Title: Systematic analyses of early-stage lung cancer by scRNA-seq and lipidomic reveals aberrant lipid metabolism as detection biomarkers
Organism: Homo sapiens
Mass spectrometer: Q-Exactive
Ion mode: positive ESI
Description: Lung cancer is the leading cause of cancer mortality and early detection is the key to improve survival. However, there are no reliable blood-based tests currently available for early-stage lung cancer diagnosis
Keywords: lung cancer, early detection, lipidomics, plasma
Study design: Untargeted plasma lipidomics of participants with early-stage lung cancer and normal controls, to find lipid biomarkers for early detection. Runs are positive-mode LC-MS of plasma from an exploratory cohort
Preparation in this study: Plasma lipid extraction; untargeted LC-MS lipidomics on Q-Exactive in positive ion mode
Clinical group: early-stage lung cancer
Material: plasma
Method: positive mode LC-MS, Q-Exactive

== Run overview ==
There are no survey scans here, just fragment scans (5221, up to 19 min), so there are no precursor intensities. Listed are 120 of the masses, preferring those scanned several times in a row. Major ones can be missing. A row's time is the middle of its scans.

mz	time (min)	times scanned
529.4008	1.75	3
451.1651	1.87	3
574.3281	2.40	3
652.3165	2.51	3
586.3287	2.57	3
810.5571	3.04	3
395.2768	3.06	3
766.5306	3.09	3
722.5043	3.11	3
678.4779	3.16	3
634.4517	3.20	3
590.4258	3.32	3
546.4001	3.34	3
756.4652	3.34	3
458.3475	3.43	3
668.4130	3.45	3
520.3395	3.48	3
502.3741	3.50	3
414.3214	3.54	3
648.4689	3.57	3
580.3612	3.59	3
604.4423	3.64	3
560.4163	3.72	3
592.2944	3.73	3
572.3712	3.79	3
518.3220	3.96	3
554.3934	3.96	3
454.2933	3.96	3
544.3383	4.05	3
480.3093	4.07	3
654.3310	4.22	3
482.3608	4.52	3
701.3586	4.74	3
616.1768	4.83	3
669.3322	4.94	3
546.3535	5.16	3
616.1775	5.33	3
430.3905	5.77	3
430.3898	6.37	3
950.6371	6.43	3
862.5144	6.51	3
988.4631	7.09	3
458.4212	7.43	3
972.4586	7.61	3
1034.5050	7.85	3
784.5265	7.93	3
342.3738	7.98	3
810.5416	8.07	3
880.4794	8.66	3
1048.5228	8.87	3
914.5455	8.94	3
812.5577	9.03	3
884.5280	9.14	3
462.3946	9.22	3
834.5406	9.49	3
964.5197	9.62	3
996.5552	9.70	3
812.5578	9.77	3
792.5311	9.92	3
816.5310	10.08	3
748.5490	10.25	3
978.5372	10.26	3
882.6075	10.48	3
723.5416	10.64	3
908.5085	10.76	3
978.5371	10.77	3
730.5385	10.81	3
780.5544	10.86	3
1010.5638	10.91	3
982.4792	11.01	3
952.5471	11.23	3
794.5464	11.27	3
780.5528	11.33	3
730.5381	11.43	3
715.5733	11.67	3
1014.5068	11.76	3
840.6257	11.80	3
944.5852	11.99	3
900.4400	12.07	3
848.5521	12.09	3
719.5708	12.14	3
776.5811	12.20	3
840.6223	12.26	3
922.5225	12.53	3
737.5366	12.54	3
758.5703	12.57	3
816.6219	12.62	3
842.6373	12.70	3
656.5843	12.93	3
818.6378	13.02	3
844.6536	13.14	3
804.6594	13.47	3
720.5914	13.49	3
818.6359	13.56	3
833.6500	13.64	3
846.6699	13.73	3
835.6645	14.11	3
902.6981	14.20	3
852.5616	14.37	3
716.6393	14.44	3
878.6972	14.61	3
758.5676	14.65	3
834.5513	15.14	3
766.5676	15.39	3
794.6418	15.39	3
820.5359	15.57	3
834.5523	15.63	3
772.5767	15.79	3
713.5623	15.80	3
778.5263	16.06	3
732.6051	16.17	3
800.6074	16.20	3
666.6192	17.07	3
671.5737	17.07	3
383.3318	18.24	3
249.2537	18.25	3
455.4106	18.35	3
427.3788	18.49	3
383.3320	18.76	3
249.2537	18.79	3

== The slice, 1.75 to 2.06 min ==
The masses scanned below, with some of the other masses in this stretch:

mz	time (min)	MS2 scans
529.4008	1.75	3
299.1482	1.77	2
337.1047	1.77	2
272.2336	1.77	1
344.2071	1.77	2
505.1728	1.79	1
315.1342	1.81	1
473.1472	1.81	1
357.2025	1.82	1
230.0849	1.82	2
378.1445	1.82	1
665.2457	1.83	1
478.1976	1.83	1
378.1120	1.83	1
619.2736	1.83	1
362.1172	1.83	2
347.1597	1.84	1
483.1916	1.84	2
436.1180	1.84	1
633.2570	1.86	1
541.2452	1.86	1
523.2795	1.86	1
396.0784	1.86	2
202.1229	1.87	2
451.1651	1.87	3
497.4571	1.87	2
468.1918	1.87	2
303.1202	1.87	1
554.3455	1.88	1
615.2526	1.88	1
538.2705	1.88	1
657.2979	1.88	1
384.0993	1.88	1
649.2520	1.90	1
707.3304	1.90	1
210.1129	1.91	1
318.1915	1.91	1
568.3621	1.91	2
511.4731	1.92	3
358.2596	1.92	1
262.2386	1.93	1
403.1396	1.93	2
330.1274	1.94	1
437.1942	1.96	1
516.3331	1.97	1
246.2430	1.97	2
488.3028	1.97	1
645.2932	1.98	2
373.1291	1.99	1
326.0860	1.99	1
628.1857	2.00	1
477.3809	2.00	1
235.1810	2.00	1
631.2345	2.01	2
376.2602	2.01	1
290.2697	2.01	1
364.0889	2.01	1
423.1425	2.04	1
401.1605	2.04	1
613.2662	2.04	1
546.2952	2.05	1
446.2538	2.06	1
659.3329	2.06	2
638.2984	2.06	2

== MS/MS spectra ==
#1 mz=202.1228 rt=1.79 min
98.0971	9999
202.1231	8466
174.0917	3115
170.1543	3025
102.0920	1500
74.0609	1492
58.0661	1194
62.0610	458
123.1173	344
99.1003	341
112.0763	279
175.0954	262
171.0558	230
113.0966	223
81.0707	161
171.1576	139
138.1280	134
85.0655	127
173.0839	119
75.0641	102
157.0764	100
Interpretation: Tentative composition C13H16NO+. A better scan would help confirm this.
Peak assignments:
58.0661 C3H8N+
62.0610 C2H8NO+
74.0609 C3H8NO+
98.0971 C6H12N+
102.0920 C5H12NO+
174.0917 C11H12NO+ loss of C2H4
202.1231 precursor
Chance of each structure for C13H15NO [M+H]+:
24% 6-ethoxy-2,4-dimethylquinoline, CCOc1ccc2nc(C)cc(C)c2c1
76% none of these

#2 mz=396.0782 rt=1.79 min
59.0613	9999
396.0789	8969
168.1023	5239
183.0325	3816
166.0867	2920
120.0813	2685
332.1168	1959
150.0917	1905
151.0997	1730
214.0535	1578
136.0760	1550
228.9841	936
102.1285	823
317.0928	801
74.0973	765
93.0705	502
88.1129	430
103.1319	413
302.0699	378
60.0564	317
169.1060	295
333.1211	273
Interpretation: C17H19ClN3O4S+; most likely C17H18ClN3O4S as [M+H]+. No structure assigned.
Peak assignments:
59.0613 C2H7N2+
74.0973 C4H12N+
88.1129 C5H14N+
93.0705 C7H9+
120.0813 C8H10N+
136.0760 C8H10NO+
150.0917 C9H12NO+
166.0867 C9H12NO2+
168.1023 C9H14NO2+
183.0325 C8H8ClN2O+
214.0535 C9H12NO3S+
332.1168 C17H19ClN3O2+ loss of O2S
396.0789 precursor

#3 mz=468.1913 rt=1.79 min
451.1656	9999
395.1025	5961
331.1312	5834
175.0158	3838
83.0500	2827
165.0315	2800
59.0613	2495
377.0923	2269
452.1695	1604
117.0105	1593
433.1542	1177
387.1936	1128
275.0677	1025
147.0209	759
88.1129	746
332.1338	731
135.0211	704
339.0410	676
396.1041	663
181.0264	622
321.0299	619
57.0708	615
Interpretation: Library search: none. Candidate ion formulas, none certain: C20H30N5O6S+, score 0.22. Precursor loses NH3 to 451.1656, H2O + NH3 to 433.1542. Fragments with one fitting formula: 88.1129 C5H14N+, 59.0613 C2H7N2+, 57.0708 C4H9+.

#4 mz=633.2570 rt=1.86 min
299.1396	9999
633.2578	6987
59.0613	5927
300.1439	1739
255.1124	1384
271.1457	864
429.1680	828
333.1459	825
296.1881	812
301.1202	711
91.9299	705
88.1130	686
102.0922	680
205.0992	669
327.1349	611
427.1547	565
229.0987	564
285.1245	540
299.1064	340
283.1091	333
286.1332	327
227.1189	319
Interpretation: Tentative composition C33H37N4O9+.
Peak assignments:
59.0613 C2H7N2+
88.1130 C5H14N+
102.0922 C5H12NO+
205.0992 C11H13N2O2+
229.0987 C13H13N2O2+
271.1457 C16H19N2O2+
285.1245 C16H17N2O3+
296.1881 C16H26NO4+
299.1396 C17H19N2O3+
301.1202 C16H17N2O4+
327.1349 C18H19N2O4+
333.1459 C17H21N2O5+
429.1680 C22H25N2O7+
633.2578 precursor

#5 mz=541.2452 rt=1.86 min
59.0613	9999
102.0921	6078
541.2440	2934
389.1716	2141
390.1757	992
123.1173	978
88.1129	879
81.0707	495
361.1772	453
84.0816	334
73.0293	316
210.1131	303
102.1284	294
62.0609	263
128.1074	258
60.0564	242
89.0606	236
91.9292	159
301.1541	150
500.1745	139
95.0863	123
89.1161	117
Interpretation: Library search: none. No formula scored well. Fragments with one fitting formula: 123.1173 C9H15+, 88.1129 C5H14N+, 59.0613 C2H7N2+.

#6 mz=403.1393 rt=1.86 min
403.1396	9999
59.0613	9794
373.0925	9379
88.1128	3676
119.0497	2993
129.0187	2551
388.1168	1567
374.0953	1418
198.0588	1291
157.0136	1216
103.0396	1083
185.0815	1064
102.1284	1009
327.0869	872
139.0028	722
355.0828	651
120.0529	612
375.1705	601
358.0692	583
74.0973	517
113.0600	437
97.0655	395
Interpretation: Ion formula C21H23O8+; adduct and structure open. Likely class: Flavonoids.
Peak assignments:
97.0655 C6H9O+
103.0396 C4H7O3+
113.0600 C6H9O2+
119.0497 C8H7O+
129.0187 C5H5O4+
157.0136 C6H5O5+
185.0815 C9H13O4+
327.0869 C18H15O6+ loss of C3H8O2
355.0828 C19H15O7+
373.0925 C19H17O8+ loss of C2H6
388.1168 C20H20O8+•
403.1396 precursor

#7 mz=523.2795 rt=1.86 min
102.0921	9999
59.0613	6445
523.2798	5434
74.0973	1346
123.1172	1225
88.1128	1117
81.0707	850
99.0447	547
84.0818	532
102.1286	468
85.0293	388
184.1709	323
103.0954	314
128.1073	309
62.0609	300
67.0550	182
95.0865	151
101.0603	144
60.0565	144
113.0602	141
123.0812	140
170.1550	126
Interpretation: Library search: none. No formula scored well. Fragments with one fitting formula: 123.1172 C9H15+, 88.1128 C5H14N+, 84.0818 C5H10N+, 81.0707 C6H9+, 74.0973 C4H12N+, 59.0613 C2H7N2+.

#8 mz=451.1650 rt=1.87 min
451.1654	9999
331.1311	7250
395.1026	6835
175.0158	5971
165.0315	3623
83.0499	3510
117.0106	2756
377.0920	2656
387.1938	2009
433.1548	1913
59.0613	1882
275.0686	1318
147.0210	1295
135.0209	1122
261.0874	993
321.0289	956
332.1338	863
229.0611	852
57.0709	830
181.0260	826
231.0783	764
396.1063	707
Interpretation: Tentative composition C19H33O8P2+.
Peak assignments:
57.0709 C4H9+
83.0499 C5H7O+
135.0209 C4H8O3P+
147.0210 C5H8O3P+
165.0315 C5H10O4P+
175.0158 C6H8O4P+
181.0260 C5H10O5P+
231.0783 C10H16O4P+
321.0289 C11H15O7P2+
377.0920 C15H23O7P2+ loss of C4H10O
395.1026 C15H25O8P2+ loss of C4H8
433.1548 C19H31O7P2+ loss of H2O
451.1654 precursor

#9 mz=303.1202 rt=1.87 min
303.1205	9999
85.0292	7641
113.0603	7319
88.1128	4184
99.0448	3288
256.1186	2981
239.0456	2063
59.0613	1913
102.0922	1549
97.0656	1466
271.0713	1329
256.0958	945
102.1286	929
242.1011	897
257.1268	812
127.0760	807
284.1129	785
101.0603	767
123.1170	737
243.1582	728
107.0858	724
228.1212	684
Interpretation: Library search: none. Candidate ion formulas, none certain: C12H19N2O7+, score 0.10; C13H23N2O2S2+, score 0.10. Fragments with one fitting formula: 107.0858 C8H11+, 102.1286 C6H16N+, 88.1128 C5H14N+, 85.0292 C4H5O2+, 59.0613 C2H7N2+.

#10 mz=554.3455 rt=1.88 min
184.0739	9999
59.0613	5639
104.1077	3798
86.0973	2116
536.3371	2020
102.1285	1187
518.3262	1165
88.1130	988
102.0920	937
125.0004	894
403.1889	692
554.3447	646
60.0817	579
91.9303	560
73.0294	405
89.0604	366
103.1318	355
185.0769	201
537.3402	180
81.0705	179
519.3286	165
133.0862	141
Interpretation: Tentatively the lipid PC 18:0;O (C26H52NO9P, [M+H]+).
Peak assignments:
60.0817 C3H10N+
73.0294 C3H5O2+
86.0973 C5H12N+
88.1130 C5H14N+
102.0920 C5H12NO+
102.1285 C6H16N+
104.1077 C5H14NO+
125.0004 C2H6O4P+
518.3262 C26H49NO7P+ loss of 2 H2O
536.3371 C26H51NO8P+ loss of H2O
554.3447 precursor

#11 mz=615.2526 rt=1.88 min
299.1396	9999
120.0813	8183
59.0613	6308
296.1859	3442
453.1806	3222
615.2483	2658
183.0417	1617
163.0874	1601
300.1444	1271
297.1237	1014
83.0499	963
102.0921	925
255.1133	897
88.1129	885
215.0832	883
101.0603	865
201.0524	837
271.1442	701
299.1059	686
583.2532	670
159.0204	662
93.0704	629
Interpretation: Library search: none. No formula scored well. Fragments with one fitting formula: 120.0813 C8H10N+, 93.0704 C7H9+, 88.1129 C5H14N+, 59.0613 C2H7N2+. Commonly read as 120.0813 (phenylalanine immonium), though other structures fit.

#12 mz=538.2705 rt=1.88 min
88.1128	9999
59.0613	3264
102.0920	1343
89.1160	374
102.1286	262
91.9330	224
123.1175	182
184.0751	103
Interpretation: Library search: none. No formula scored well. Fragments with one fitting formula: 88.1128 C5H14N+, 59.0613 C2H7N2+.

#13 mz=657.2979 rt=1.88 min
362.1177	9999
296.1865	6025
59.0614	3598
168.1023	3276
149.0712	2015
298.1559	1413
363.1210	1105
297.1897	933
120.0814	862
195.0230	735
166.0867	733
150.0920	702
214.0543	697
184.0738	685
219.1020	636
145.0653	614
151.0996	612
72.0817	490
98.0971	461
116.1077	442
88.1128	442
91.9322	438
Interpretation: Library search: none. No formula scored well. Fragments with one fitting formula: 120.0814 C8H10N+, 59.0614 C2H7N2+.

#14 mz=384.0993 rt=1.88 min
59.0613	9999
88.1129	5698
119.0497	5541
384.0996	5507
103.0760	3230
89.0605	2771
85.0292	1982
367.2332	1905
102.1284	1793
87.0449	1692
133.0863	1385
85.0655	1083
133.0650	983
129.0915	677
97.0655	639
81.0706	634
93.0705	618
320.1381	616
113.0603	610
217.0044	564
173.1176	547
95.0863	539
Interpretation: [M+Na]+ of C17H19N3O4S; best candidate, uncertain: Omeprazole sulfone, COc1ccc2nc(S(=O)(=O)Cc3ncc(C)c(OC)c3C)[nH]c2c1. Another ion of the same compound would help confirm this.
Peak assignments:
59.0613 C2H7N2+
81.0706 C6H9+
85.0292 C4H5O2+
85.0655 C5H9O+
87.0449 C4H7O2+
88.1129 C5H14N+
93.0705 C7H9+
95.0863 C7H11+
97.0655 C6H9O+
103.0760 C5H11O2+
113.0603 C6H9O2+
119.0497 C8H7O+
129.0915 C7H13O2+
133.0650 C9H9O+
217.0044 C8H6N2NaO2S+
320.1381 C17H19N3NaO2+ loss of O2S
384.0996 precursor

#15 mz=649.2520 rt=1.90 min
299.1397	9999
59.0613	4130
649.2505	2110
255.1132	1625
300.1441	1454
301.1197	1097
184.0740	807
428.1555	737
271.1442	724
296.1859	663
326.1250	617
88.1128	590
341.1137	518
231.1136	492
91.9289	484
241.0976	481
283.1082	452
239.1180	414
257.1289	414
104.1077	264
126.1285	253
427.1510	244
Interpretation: Tentative composition C33H37N4O10+. Another ion of the same compound would help confirm this.
Peak assignments:
59.0613 C2H7N2+
88.1128 C5H14N+
231.1136 C13H15N2O2+
239.1180 C15H15N2O+
241.0976 C14H13N2O2+
255.1132 C15H15N2O2+
257.1289 C15H17N2O2+
271.1442 C16H19N2O2+
283.1082 C16H15N2O3+
299.1397 C17H19N2O3+
301.1197 C16H17N2O4+
326.1250 C15H20NO7+
428.1555 C19H26NO10+
649.2505 precursor

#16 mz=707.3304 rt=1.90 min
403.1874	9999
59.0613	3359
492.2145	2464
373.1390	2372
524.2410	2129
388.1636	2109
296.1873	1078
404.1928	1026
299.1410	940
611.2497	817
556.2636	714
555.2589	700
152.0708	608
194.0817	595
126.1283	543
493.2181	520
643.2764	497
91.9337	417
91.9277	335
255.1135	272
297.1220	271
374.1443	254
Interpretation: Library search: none. No formula scored well. Fragments with one fitting formula: 126.1283 C8H16N+, 59.0613 C2H7N2+.

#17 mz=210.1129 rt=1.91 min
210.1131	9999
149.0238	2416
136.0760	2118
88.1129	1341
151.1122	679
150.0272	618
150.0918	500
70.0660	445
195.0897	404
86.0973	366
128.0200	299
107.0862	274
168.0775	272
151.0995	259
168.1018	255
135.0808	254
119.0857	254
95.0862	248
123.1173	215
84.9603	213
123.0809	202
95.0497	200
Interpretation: Tentative composition C11H16NO3+.
Peak assignments:
70.0660 C4H8N+
86.0973 C5H12N+
95.0497 C6H7O+
95.0862 C7H11+
107.0862 C8H11+
119.0857 C9H11+ loss of C2H5NO3
123.0809 C8H11O+ loss of C3H5NO2
123.1173 C9H15+ loss of C2HNO3
135.0808 C9H11O+ loss of C2H5NO2
136.0760 C8H10NO+ loss of C3H6O2
150.0918 C9H12NO+ loss of C2H4O2
151.0995 C9H13NO+•
151.1122 C10H15O+ loss of CHNO2
168.1018 C9H14NO2+ loss of C2H2O
195.0897 C10H13NO3+•
210.1131 precursor

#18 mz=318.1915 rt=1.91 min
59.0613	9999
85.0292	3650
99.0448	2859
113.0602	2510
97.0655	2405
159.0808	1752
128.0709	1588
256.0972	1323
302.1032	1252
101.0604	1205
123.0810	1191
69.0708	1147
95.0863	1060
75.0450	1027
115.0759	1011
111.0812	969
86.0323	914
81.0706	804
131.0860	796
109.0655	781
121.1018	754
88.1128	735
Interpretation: C15H28NO6+; most likely C15H24O6 as [M+NH4]+. No structure assigned. A better scan would help confirm this.
Peak assignments:
69.0708 C5H9+
75.0450 C3H7O2+
81.0706 C6H9+
85.0292 C4H5O2+
95.0863 C7H11+
97.0655 C6H9O+
99.0448 C5H7O2+
101.0604 C5H9O2+
109.0655 C7H9O+
111.0812 C7H11O+
113.0602 C6H9O2+
115.0759 C6H11O2+
121.1018 C9H13+
123.0810 C8H11O+
131.0860 C10H11+
159.0808 C11H11O+
Chance of each structure for C15H24O6 [M+NH4]+:
29% 2-[2-(2-prop-2-enoyloxypropoxy)propoxy]propyl prop-2-enoate, C=CC(=O)OCC(C)OCC(C)OCC(C)OC(=O)C=C
10% C=CC(=O)OCC(C)OCC(C)OC(C)COC(=O)C=C
6% C=CC(=O)OC(C)COCC(C)OCC(C)OC(=O)C=C
55% none of these

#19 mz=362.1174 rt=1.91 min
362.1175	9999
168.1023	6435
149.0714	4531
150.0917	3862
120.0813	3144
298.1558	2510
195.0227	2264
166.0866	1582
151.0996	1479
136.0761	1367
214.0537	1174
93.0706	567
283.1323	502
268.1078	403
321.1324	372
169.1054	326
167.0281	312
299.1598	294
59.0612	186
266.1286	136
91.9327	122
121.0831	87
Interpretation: Comes out with scan 14, and the two masses fit one molecule, C17H19N3O4S, as [M+Na]+ there and [M+H]+ here. Tentative: Omeprazole sulfone (C17H19N3O4S, [M+H]+), COc1ccc2[nH]c(S(=O)(=O)Cc3ncc(C)c(OC)c3C)nc2c1, or a close isomer. Compound class: Benzimidazoles.
Peak assignments:
93.0706 C7H9+
120.0813 C8H10N+
136.0761 C8H10NO+
149.0714 C8H9N2O+
150.0917 C9H12NO+
151.0996 C9H13NO+•
166.0866 C9H12NO2+
168.1023 C9H14NO2+
214.0537 C9H12NO3S+
298.1558 C17H20N3O2+ loss of O2S
362.1175 precursor

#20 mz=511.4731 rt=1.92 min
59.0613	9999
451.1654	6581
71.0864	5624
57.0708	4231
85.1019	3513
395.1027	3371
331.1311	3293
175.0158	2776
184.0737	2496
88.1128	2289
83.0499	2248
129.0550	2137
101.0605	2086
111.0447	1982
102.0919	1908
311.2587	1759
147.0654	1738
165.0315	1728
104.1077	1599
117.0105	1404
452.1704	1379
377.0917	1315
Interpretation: Tentative composition C32H63O4+. Much of the strong signal is not assigned to this ion.

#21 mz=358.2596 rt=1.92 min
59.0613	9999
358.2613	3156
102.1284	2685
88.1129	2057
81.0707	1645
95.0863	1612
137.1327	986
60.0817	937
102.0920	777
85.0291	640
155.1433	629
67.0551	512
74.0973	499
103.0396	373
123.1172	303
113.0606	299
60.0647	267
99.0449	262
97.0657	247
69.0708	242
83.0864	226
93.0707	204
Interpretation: Tentative composition C19H36NO5+. The call may need more than this one scan.

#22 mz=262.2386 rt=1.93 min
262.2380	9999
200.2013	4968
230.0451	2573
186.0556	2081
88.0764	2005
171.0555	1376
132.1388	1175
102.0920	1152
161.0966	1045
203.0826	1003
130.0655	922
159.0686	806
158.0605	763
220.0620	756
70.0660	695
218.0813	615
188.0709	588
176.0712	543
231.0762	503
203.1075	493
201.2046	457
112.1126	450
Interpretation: Tentative composition C14H32NO3+. A better scan would help confirm this.

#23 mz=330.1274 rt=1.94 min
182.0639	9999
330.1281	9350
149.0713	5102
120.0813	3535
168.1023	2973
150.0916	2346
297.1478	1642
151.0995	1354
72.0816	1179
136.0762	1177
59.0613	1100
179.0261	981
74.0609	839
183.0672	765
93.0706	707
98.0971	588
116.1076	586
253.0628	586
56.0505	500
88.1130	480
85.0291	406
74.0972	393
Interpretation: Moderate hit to Ufiprazole, COc1ccc2nc(SCc3ncc(C)c(OC)c3C)[nH]c2c1; C17H19N3O2S as [M+H]+. The formula is firmer than the structure. Class: Organoheterocyclic compounds > Benzimidazoles.
Peak assignments:
120.0813 C8H10N+
136.0762 C8H10NO+
149.0713 C8H9N2O+
150.0916 C9H12NO+
151.0995 C9H13NO+•
168.1023 C9H14NO2+
182.0639 C9H12NOS+
297.1478 C17H19N3O2+•
330.1281 precursor

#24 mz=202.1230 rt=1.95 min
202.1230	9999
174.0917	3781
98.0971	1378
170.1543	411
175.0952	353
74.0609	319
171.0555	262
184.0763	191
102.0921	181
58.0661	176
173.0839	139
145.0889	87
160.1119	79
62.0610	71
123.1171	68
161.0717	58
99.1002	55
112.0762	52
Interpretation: Tentative composition C13H16NO+. A better scan would help confirm this.
Peak assignments:
58.0661 C3H8N+
74.0609 C3H8NO+
98.0971 C6H12N+
102.0921 C5H12NO+
174.0917 C11H12NO+ loss of C2H4
202.1230 precursor
Chance of each structure for C13H15NO [M+H]+:
24% 6-ethoxy-2,4-dimethylquinoline, CCOc1ccc2nc(C)cc(C)c2c1
76% none of these

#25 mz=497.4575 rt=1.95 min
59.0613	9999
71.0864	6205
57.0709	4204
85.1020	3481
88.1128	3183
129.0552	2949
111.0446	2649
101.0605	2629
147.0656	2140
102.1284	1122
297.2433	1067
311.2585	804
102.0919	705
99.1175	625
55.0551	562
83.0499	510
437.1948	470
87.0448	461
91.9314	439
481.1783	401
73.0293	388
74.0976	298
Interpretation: Ion formula C31H61O4+; adduct and structure open. Likely class: Fatty Acyls.
Peak assignments:
55.0551 C4H7+
57.0709 C4H9+
71.0864 C5H11+
83.0499 C5H7O+
85.1020 C6H13+
87.0448 C4H7O2+
99.1175 C7H15+
101.0605 C5H9O2+
111.0446 C6H7O2+
129.0552 C6H9O3+
147.0656 C6H11O4+
297.2433 C18H33O3+
311.2585 C19H35O3+

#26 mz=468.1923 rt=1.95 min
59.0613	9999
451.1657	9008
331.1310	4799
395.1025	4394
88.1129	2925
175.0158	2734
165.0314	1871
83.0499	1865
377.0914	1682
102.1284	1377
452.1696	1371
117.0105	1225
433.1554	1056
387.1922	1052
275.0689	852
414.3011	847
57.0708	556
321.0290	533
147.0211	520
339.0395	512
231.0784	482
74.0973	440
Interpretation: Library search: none. No formula scored well. Precursor loses NH3 to 451.1657, H2O + NH3 to 433.1554. Fragments with one fitting formula: 102.1284 C6H16N+, 88.1129 C5H14N+, 59.0613 C2H7N2+, 57.0708 C4H9+.

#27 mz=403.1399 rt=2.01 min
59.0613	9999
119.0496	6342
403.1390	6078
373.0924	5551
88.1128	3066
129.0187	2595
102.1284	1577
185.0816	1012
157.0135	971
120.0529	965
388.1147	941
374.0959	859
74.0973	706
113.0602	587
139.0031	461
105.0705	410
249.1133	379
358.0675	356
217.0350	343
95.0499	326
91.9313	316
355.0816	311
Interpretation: Ion formula C21H23O8+; adduct and structure open. Likely class: Flavonoids.
Peak assignments:
105.0705 C8H9+
113.0602 C6H9O2+
119.0496 C8H7O+
129.0187 C5H5O4+
157.0135 C6H5O5+
185.0816 C9H13O4+
373.0924 C19H17O8+ loss of C2H6
403.1390 precursor

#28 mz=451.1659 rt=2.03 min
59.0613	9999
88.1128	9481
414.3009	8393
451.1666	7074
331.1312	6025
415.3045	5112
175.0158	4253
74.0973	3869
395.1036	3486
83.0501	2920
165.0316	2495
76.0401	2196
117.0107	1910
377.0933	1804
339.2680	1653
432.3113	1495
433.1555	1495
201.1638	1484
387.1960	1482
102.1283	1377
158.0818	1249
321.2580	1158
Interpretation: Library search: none. No formula scored well. Precursor loses H2O to 433.1555, C4H8 to 395.1036. Fragments with one fitting formula: 102.1283 C6H16N+, 88.1128 C5H14N+, 76.0401 C2H6NO2+, 74.0973 C4H12N+, 59.0613 C2H7N2+.

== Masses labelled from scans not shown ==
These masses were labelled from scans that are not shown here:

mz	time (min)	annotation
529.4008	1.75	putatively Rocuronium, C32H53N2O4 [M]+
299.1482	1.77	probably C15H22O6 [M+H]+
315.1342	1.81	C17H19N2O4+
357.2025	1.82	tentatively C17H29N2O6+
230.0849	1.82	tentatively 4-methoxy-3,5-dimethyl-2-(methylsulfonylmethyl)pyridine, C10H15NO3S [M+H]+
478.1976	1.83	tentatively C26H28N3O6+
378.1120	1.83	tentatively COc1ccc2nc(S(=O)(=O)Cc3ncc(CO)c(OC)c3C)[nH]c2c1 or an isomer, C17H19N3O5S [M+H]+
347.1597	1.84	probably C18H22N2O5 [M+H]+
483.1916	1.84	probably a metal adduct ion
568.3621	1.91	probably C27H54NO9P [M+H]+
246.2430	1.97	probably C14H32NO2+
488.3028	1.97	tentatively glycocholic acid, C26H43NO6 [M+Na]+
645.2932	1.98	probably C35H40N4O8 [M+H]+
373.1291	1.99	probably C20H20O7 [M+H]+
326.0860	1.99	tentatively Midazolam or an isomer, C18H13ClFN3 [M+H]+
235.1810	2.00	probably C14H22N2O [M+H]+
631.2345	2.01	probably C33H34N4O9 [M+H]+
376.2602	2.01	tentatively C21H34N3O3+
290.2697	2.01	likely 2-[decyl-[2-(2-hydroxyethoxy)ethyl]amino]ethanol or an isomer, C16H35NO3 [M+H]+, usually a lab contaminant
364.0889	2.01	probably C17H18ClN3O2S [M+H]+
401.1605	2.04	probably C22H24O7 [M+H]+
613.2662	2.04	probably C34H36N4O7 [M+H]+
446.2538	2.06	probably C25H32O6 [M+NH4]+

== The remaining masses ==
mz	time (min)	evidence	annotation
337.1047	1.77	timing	probably [M+K]+ of the molecule that gives 299.1482 (C15H22O6)
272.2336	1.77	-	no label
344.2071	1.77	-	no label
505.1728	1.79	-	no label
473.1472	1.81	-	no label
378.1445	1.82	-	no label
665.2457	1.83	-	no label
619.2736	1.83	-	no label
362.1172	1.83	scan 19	tentatively Omeprazole sulfone or an isomer, C17H19N3O4S [M+H]+
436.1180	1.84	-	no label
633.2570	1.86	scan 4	tentatively C33H37N4O9+
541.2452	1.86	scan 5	no label
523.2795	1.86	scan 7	no label
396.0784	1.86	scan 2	probably C17H18ClN3O4S [M+H]+
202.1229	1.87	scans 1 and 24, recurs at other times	tentatively C13H16NO+ (perhaps background, or a peak's tail)
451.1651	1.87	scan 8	tentatively C19H33O8P2+
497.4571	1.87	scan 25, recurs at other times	C31H61O4+ (perhaps background, or a peak's tail)
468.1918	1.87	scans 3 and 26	no label
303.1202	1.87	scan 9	no label
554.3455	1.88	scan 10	tentatively PC 18:0;O, C26H52NO9P [M+H]+
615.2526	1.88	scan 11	no label
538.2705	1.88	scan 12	no label
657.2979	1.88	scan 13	no label
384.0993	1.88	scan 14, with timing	probably [M+Na]+ of the molecule that gives 362.1172 (tentatively Omeprazole sulfone or an isomer)
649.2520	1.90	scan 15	tentatively C33H37N4O10+
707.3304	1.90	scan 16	no label
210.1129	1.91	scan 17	tentatively C11H16NO3+
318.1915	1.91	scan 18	probably C15H24O6 [M+NH4]+
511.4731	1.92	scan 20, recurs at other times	tentatively C32H63O4+ (the spectrum may be mixed) (perhaps background, or a peak's tail)
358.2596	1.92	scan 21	tentatively C19H36NO5+
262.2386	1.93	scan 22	tentatively C14H32NO3+
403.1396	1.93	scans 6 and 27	C21H23O8+
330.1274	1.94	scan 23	tentatively Ufiprazole or an isomer, C17H19N3O2S [M+H]+
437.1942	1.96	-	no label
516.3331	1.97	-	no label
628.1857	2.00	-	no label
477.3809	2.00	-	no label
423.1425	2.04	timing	probably [M+Na]+ of the molecule that gives 401.1605 (C22H24O7)
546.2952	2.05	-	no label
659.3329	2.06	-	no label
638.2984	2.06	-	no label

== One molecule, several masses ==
- At 1.77 min, 2 masses probably come from one molecule, C15H22O6: 299.1482 [M+H]+ and 337.1047 [M+K]+.
- At 1.83 min, 2 masses probably come from one molecule, tentatively Omeprazole sulfone or an isomer (C17H19N3O4S): 362.1172 [M+H]+ and 384.0993 [M+Na]+.
- At 2.04 min, 2 masses probably come from one molecule, C22H24O7: 401.1605 [M+H]+ and 423.1425 [M+Na]+.